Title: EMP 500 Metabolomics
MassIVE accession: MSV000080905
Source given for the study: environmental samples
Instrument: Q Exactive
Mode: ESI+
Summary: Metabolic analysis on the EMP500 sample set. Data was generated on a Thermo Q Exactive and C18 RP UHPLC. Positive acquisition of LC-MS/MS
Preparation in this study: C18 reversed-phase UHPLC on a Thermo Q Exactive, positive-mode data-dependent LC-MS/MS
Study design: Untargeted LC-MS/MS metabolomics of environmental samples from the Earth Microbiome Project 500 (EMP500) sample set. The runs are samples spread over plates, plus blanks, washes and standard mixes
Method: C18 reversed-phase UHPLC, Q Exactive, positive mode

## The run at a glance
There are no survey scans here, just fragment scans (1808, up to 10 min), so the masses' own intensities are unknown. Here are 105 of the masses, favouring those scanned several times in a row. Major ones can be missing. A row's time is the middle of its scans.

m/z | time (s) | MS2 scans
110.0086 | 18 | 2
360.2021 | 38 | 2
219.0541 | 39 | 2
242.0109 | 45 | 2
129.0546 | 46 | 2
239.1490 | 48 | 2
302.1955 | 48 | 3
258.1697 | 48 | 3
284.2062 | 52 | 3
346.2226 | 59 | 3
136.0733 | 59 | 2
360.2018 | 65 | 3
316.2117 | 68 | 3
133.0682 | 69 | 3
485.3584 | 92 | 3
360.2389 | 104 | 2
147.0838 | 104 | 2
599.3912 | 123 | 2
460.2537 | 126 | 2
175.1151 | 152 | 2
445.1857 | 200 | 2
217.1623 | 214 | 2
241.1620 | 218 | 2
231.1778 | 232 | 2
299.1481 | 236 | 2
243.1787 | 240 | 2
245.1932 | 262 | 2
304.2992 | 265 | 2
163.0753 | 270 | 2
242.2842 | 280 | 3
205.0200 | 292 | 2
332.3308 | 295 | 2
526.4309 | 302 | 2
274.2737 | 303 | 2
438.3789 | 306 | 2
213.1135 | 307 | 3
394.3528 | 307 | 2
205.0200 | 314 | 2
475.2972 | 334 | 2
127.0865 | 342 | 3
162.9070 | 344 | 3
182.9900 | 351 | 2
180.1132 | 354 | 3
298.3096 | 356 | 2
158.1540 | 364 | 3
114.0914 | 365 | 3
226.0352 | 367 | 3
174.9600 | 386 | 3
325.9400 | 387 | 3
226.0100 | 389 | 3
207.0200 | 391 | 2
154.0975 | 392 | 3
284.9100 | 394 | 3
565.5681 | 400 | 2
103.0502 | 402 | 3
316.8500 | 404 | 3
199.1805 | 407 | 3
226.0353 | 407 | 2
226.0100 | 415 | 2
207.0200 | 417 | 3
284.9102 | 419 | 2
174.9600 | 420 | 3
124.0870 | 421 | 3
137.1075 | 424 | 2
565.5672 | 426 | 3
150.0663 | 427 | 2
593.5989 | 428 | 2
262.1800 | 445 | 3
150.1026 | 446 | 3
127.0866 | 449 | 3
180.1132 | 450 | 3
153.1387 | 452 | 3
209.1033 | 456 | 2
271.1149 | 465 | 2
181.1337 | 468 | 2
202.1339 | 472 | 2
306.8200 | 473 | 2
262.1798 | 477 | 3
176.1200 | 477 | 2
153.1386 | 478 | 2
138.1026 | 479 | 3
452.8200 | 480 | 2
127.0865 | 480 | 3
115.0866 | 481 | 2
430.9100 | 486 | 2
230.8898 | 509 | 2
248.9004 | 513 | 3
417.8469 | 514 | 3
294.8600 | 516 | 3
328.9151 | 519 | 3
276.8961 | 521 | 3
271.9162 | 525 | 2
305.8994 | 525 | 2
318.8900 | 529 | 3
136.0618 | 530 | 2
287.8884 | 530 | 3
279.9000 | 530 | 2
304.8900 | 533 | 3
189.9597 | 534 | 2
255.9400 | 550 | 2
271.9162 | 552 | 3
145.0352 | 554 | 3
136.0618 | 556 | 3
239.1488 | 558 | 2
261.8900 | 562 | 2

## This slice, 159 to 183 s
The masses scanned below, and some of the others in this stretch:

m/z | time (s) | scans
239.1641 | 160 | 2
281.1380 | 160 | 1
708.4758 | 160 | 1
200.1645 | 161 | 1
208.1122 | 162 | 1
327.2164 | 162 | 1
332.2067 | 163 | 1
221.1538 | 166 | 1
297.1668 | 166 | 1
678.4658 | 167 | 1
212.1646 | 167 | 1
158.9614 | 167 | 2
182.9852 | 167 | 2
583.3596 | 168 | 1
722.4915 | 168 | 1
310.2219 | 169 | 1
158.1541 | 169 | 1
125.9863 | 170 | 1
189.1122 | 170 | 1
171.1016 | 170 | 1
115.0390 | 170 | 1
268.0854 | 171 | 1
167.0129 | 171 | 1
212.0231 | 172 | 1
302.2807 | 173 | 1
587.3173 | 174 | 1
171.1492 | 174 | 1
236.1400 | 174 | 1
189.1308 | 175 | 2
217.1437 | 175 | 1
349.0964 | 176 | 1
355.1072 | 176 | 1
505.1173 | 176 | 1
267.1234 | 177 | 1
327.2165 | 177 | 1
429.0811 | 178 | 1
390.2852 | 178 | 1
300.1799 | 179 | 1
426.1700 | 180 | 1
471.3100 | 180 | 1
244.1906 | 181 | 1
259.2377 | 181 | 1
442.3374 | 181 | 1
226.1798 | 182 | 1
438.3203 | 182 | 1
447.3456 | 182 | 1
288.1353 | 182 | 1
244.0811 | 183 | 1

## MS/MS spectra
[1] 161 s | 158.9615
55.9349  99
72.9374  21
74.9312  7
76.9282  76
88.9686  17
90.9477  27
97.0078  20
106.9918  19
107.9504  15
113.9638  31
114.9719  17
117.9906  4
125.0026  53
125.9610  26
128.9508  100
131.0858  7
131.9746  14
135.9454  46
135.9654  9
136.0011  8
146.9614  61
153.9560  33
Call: Reads as salt cluster ion. Estimated probability 0.80.

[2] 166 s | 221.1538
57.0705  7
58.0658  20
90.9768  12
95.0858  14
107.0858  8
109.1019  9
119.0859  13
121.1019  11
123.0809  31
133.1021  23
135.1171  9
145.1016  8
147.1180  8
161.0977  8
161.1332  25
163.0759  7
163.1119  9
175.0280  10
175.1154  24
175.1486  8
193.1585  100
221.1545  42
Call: Ion formula C14H21O2+; adduct and structure open. A better scan would help confirm this. Estimated probability 0.96.
Peak assignments: 57.0705 = C4H9+; 95.0858 = C7H11+; 107.0858 = C8H11+; 109.1019 = C8H13+; 119.0859 = C9H11+; 121.1019 = C9H13+; 123.0809 = C8H11O+; 133.1021 = C10H13+; 135.1171 = C10H15+; 145.1016 = C11H13+; 161.1332 = C12H17+; 163.0759 = C10H11O2+; 163.1119 = C11H15O+; 175.1486 = C13H19+; 193.1585 = C13H21O+; 221.1545 = precursor

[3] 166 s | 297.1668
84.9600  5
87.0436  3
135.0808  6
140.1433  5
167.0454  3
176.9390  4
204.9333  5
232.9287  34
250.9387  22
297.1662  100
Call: Reads as inorganic or metal-containing ion. Estimated probability 0.80.

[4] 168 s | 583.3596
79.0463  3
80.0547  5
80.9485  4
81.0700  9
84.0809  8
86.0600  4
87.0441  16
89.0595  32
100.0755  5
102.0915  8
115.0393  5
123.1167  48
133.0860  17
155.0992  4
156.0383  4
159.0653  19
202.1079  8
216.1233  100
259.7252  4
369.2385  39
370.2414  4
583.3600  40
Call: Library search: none. Ranked ion formulas (unconfirmed): C30H51N2O9+, score 0.32. Small ions: 133.0860 C6H13O3+, 123.1167 C9H15+, 102.0915 C5H12NO+, 89.0595 C4H9O2+, 87.0441 C4H7O2+, 84.0809 C5H10N+, 81.0700 C6H9+. Often a marker: 133.0860 (polyethylene glycol unit), 89.0595 (polyethylene glycol unit); isomers are possible.

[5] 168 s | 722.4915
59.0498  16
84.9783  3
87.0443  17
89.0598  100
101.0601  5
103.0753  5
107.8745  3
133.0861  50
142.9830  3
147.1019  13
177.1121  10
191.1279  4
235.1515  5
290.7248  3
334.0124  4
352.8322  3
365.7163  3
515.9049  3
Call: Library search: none. Formula: undetermined. Small ions: 147.1019 C7H15O3+, 133.0861 C6H13O3+, 101.0601 C5H9O2+, 89.0598 C4H9O2+, 87.0443 C4H7O2+, 59.0498 C3H7O+. Often a marker: 133.0861 (polyethylene glycol unit), 89.0598 (polyethylene glycol unit); isomers are possible.

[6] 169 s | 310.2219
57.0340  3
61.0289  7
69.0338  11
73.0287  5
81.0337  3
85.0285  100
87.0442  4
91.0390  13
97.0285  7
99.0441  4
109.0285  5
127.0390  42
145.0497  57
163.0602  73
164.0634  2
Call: Tentatively Octyl beta-D-glucopyranoside, CCCCCCCCOC1OC(CO)C(O)C(O)C1O or a related isomer (C14H28O6, [M+NH4]+). Estimated probability 0.60.
Peak assignments: 61.0289 = C2H5O2+; 69.0338 = C4H5O+; 73.0287 = C3H5O2+; 85.0285 = C4H5O2+; 87.0442 = C4H7O2+; 91.0390 = C3H7O3+; 97.0285 = C5H5O2+; 109.0285 = C6H5O2+; 127.0390 = C6H7O3+; 145.0497 = C6H9O4+; 163.0602 = C6H11O5+

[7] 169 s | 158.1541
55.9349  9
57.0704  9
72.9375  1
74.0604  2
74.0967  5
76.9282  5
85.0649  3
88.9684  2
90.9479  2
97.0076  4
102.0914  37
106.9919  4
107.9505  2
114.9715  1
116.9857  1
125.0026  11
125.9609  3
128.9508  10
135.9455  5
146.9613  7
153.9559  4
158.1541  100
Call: Ion C9H20NO+, likely [M+H]+ of C9H19NO; structure open.

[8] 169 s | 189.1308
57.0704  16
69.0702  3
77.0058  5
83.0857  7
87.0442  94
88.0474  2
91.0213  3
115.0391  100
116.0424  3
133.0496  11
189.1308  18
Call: Ion formula C10H21OS+; adduct and structure open. A better scan would help confirm this. Much of the strong signal is not assigned to this ion.

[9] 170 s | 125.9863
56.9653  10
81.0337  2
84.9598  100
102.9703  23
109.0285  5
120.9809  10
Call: Likely calcium adduct ion: CaC3H4NO2+. Estimated probability 0.65.

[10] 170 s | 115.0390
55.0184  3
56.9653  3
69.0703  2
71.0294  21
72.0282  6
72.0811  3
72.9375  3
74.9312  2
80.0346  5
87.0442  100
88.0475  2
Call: Ion formula C5H7O3+; adduct and structure open. Estimated probability 1.00.
Peak assignments: 87.0442 = C4H7O2+
Candidates, with the chance of each: Glutaric acid, O=C(O)CCCC(=O)O as [M+H-H2O]+: 0.21; glutaric anhydride, O=C1CCCC(=O)O1 as [M+H]+: 0.16; other: 0.63

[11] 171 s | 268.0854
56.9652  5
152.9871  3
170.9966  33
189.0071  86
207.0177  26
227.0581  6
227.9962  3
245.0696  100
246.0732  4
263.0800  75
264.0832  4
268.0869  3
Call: Reads as metal adduct ion. Estimated probability 0.61.

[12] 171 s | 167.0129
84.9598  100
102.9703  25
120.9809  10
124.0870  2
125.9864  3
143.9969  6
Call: Reads as inorganic or metal-containing ion. Estimated probability 0.80.

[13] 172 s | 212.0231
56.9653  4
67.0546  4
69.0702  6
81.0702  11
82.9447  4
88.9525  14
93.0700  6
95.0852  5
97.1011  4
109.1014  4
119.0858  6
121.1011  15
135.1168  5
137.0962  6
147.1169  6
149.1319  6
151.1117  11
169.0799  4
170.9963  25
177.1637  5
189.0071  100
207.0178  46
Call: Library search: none. Formula: undetermined.

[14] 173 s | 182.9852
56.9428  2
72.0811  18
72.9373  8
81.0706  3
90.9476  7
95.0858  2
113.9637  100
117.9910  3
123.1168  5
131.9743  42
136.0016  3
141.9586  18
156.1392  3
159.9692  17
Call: Reads as inorganic or metal-containing ion. Estimated probability 0.80.

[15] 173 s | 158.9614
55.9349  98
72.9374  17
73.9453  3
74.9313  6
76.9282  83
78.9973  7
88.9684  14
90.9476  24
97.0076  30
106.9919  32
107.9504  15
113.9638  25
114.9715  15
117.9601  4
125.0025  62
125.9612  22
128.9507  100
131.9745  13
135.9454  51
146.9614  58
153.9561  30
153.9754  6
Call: Reads as salt cluster ion. Estimated probability 0.80.

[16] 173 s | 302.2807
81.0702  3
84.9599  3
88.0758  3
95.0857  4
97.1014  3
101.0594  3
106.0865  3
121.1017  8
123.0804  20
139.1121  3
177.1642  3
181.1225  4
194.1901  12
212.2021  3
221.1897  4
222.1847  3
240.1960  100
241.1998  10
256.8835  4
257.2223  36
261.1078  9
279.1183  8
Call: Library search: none. Formula: undetermined. Losses from the precursor: C2H7N to 257.2223.

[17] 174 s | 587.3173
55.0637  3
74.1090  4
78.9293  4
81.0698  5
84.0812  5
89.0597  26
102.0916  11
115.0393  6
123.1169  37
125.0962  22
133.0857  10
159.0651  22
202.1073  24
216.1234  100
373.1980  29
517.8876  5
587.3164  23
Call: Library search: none. Ranked ion formulas (unconfirmed): C28H47N2O11+, score 0.27. Small ions: 125.0962 C8H13O+, 123.1169 C9H15+, 115.0393 C5H7O3+, 102.0916 C5H12NO+, 89.0597 C4H9O2+, 84.0812 C5H10N+, 81.0698 C6H9+. Often a marker: 89.0597 (polyethylene glycol unit); isomers are possible.

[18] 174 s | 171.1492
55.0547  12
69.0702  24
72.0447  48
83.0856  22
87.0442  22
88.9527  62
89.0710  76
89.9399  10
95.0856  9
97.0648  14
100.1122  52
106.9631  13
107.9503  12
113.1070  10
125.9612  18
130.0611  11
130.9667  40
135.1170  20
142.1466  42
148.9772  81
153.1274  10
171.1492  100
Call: Ion C9H19N2O+, likely [M+H]+ of C9H18N2O; structure open. Estimated probability 0.88.
Peak assignments: 55.0547 = C4H7+; 69.0702 = C5H9+; 72.0447 = C3H6NO+; 83.0856 = C6H11+; 89.0710 = C3H9N2O+; 95.0856 = C7H11+; 97.0648 = C6H9O+; 100.1122 = C6H14N+; 113.1070 = C6H13N2+; 171.1492 = precursor
Candidates for C9H18N2O [M+H]+, with the chance of each: 3-Cyclohexyl-1,1-dimethylurea, CN(C)C(=O)NC1CCCCC1: 0.32; 1-Cyclohexyl-3-ethylurea, CCNC(=O)NC1CCCCC1: 0.04; other: 0.64

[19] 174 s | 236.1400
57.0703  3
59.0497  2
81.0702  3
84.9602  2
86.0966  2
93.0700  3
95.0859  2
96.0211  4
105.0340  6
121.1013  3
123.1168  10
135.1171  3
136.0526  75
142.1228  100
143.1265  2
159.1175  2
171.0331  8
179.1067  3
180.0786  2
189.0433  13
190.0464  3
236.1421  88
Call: Ion formula probably C11H23ClNO2+. A better scan would help confirm this. Estimated probability 0.62.
Peak assignments: 123.1168 = C9H15+; 136.0526 = C5H11ClNO+; 142.1228 = C8H16NO+; 236.1421 = precursor
Candidates for C11H22ClNO2 [M+H]+, with the chance of each: CC1(C)CC(O)CC(C)(C)N1OCCCl (in silico): 0.10; other: 0.90

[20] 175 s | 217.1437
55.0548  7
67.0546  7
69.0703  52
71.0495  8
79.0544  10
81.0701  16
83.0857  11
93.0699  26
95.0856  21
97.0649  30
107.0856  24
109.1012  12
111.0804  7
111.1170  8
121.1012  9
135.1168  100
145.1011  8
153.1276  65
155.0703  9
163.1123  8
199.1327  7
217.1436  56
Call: [M+H]+ of C11H20O4, probably Undecanedioic acid, O=C(O)CCCCCCCCCC(=O)O. Estimated probability 0.86.
Peak assignments: 55.0548 = C4H7+; 67.0546 = C5H7+; 69.0703 = C5H9+; 71.0495 = C4H7O+; 79.0544 = C6H7+; 81.0701 = C6H9+; 83.0857 = C6H11+; 93.0699 = C7H9+; 95.0856 = C7H11+; 97.0649 = C6H9O+; 107.0856 = C8H11+; 109.1012 = C8H13+; 111.0804 = C7H11O+; 111.1170 = C8H15+; 121.1012 = C9H13+; 135.1168 = C10H15+; 145.1011 = C11H13+; 153.1276 = C10H17O+; 155.0703 = C8H11O3+; 163.1123 = C11H15O+; 199.1327 = C11H19O3+; 217.1436 = precursor
Candidates for C11H20O4 [M+H]+, with the chance of each: Undecanedioic acid, O=C(O)CCCCCCCCCC(=O)O: 0.86; other: 0.14

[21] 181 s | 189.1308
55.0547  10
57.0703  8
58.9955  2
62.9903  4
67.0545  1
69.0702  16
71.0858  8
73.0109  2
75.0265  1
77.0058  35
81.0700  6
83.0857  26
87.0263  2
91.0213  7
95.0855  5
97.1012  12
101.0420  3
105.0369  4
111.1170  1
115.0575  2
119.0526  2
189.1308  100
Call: Ion C10H21OS+, likely [M+H]+ of C10H20OS; structure open. Estimated probability 0.91.
Peak assignments: 55.0547 = C4H7+; 57.0703 = C4H9+; 58.9955 = C2H3S+; 62.9903 = CH3OS+; 69.0702 = C5H9+; 71.0858 = C5H11+; 73.0109 = C3H5S+; 77.0058 = C2H5OS+; 81.0700 = C6H9+; 83.0857 = C6H11+; 87.0263 = C4H7S+; 91.0213 = C3H7OS+; 95.0855 = C7H11+; 97.1012 = C7H13+; 101.0420 = C5H9S+; 105.0369 = C4H9OS+; 115.0575 = C6H11S+; 119.0526 = C5H11OS+; 189.1308 = precursor

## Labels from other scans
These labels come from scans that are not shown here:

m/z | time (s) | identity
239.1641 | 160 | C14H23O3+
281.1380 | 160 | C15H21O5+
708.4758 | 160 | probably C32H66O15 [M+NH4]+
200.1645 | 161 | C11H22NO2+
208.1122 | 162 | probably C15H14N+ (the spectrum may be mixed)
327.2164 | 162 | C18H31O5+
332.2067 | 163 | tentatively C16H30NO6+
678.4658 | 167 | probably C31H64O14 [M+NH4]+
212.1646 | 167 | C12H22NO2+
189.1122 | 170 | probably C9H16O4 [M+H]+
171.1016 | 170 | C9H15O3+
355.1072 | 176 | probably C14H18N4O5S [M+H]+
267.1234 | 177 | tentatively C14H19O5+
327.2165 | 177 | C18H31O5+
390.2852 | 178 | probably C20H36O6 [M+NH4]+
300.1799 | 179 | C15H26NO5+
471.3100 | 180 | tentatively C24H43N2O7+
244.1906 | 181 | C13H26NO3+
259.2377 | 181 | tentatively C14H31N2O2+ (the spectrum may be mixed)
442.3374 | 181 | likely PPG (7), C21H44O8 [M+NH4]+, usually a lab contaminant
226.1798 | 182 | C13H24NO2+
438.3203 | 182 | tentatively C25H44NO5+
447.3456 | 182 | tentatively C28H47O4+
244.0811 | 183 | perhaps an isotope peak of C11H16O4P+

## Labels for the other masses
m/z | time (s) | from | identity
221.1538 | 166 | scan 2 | probably C14H21O2+
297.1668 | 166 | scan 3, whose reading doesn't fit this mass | unknown
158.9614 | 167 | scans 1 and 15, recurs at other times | probably a salt cluster ion (perhaps background, or a peak's tail)
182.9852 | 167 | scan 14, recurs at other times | probably an inorganic or metal-containing ion (perhaps background, or a peak's tail)
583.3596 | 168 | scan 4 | unknown
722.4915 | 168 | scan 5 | unknown
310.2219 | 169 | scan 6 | tentatively Octyl beta-D-glucopyranoside or an isomer, C14H28O6 [M+NH4]+, usually a lab contaminant
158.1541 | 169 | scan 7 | probably C9H19NO [M+H]+
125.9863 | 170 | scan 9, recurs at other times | probably a calcium adduct ion (perhaps background, or a peak's tail)
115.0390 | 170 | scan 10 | C5H7O3+
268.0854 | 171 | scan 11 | probably a metal adduct ion
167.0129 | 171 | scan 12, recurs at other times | probably an inorganic or metal-containing ion (perhaps background, or a peak's tail)
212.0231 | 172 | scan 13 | unknown
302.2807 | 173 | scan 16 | unknown
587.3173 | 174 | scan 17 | unknown
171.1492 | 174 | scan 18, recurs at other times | probably C9H18N2O [M+H]+ (perhaps background, or a peak's tail)
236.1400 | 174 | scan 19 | tentatively C11H23ClNO2+
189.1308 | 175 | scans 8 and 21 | probably C10H20OS [M+H]+
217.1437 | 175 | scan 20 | likely Undecanedioic acid, C11H20O4 [M+H]+
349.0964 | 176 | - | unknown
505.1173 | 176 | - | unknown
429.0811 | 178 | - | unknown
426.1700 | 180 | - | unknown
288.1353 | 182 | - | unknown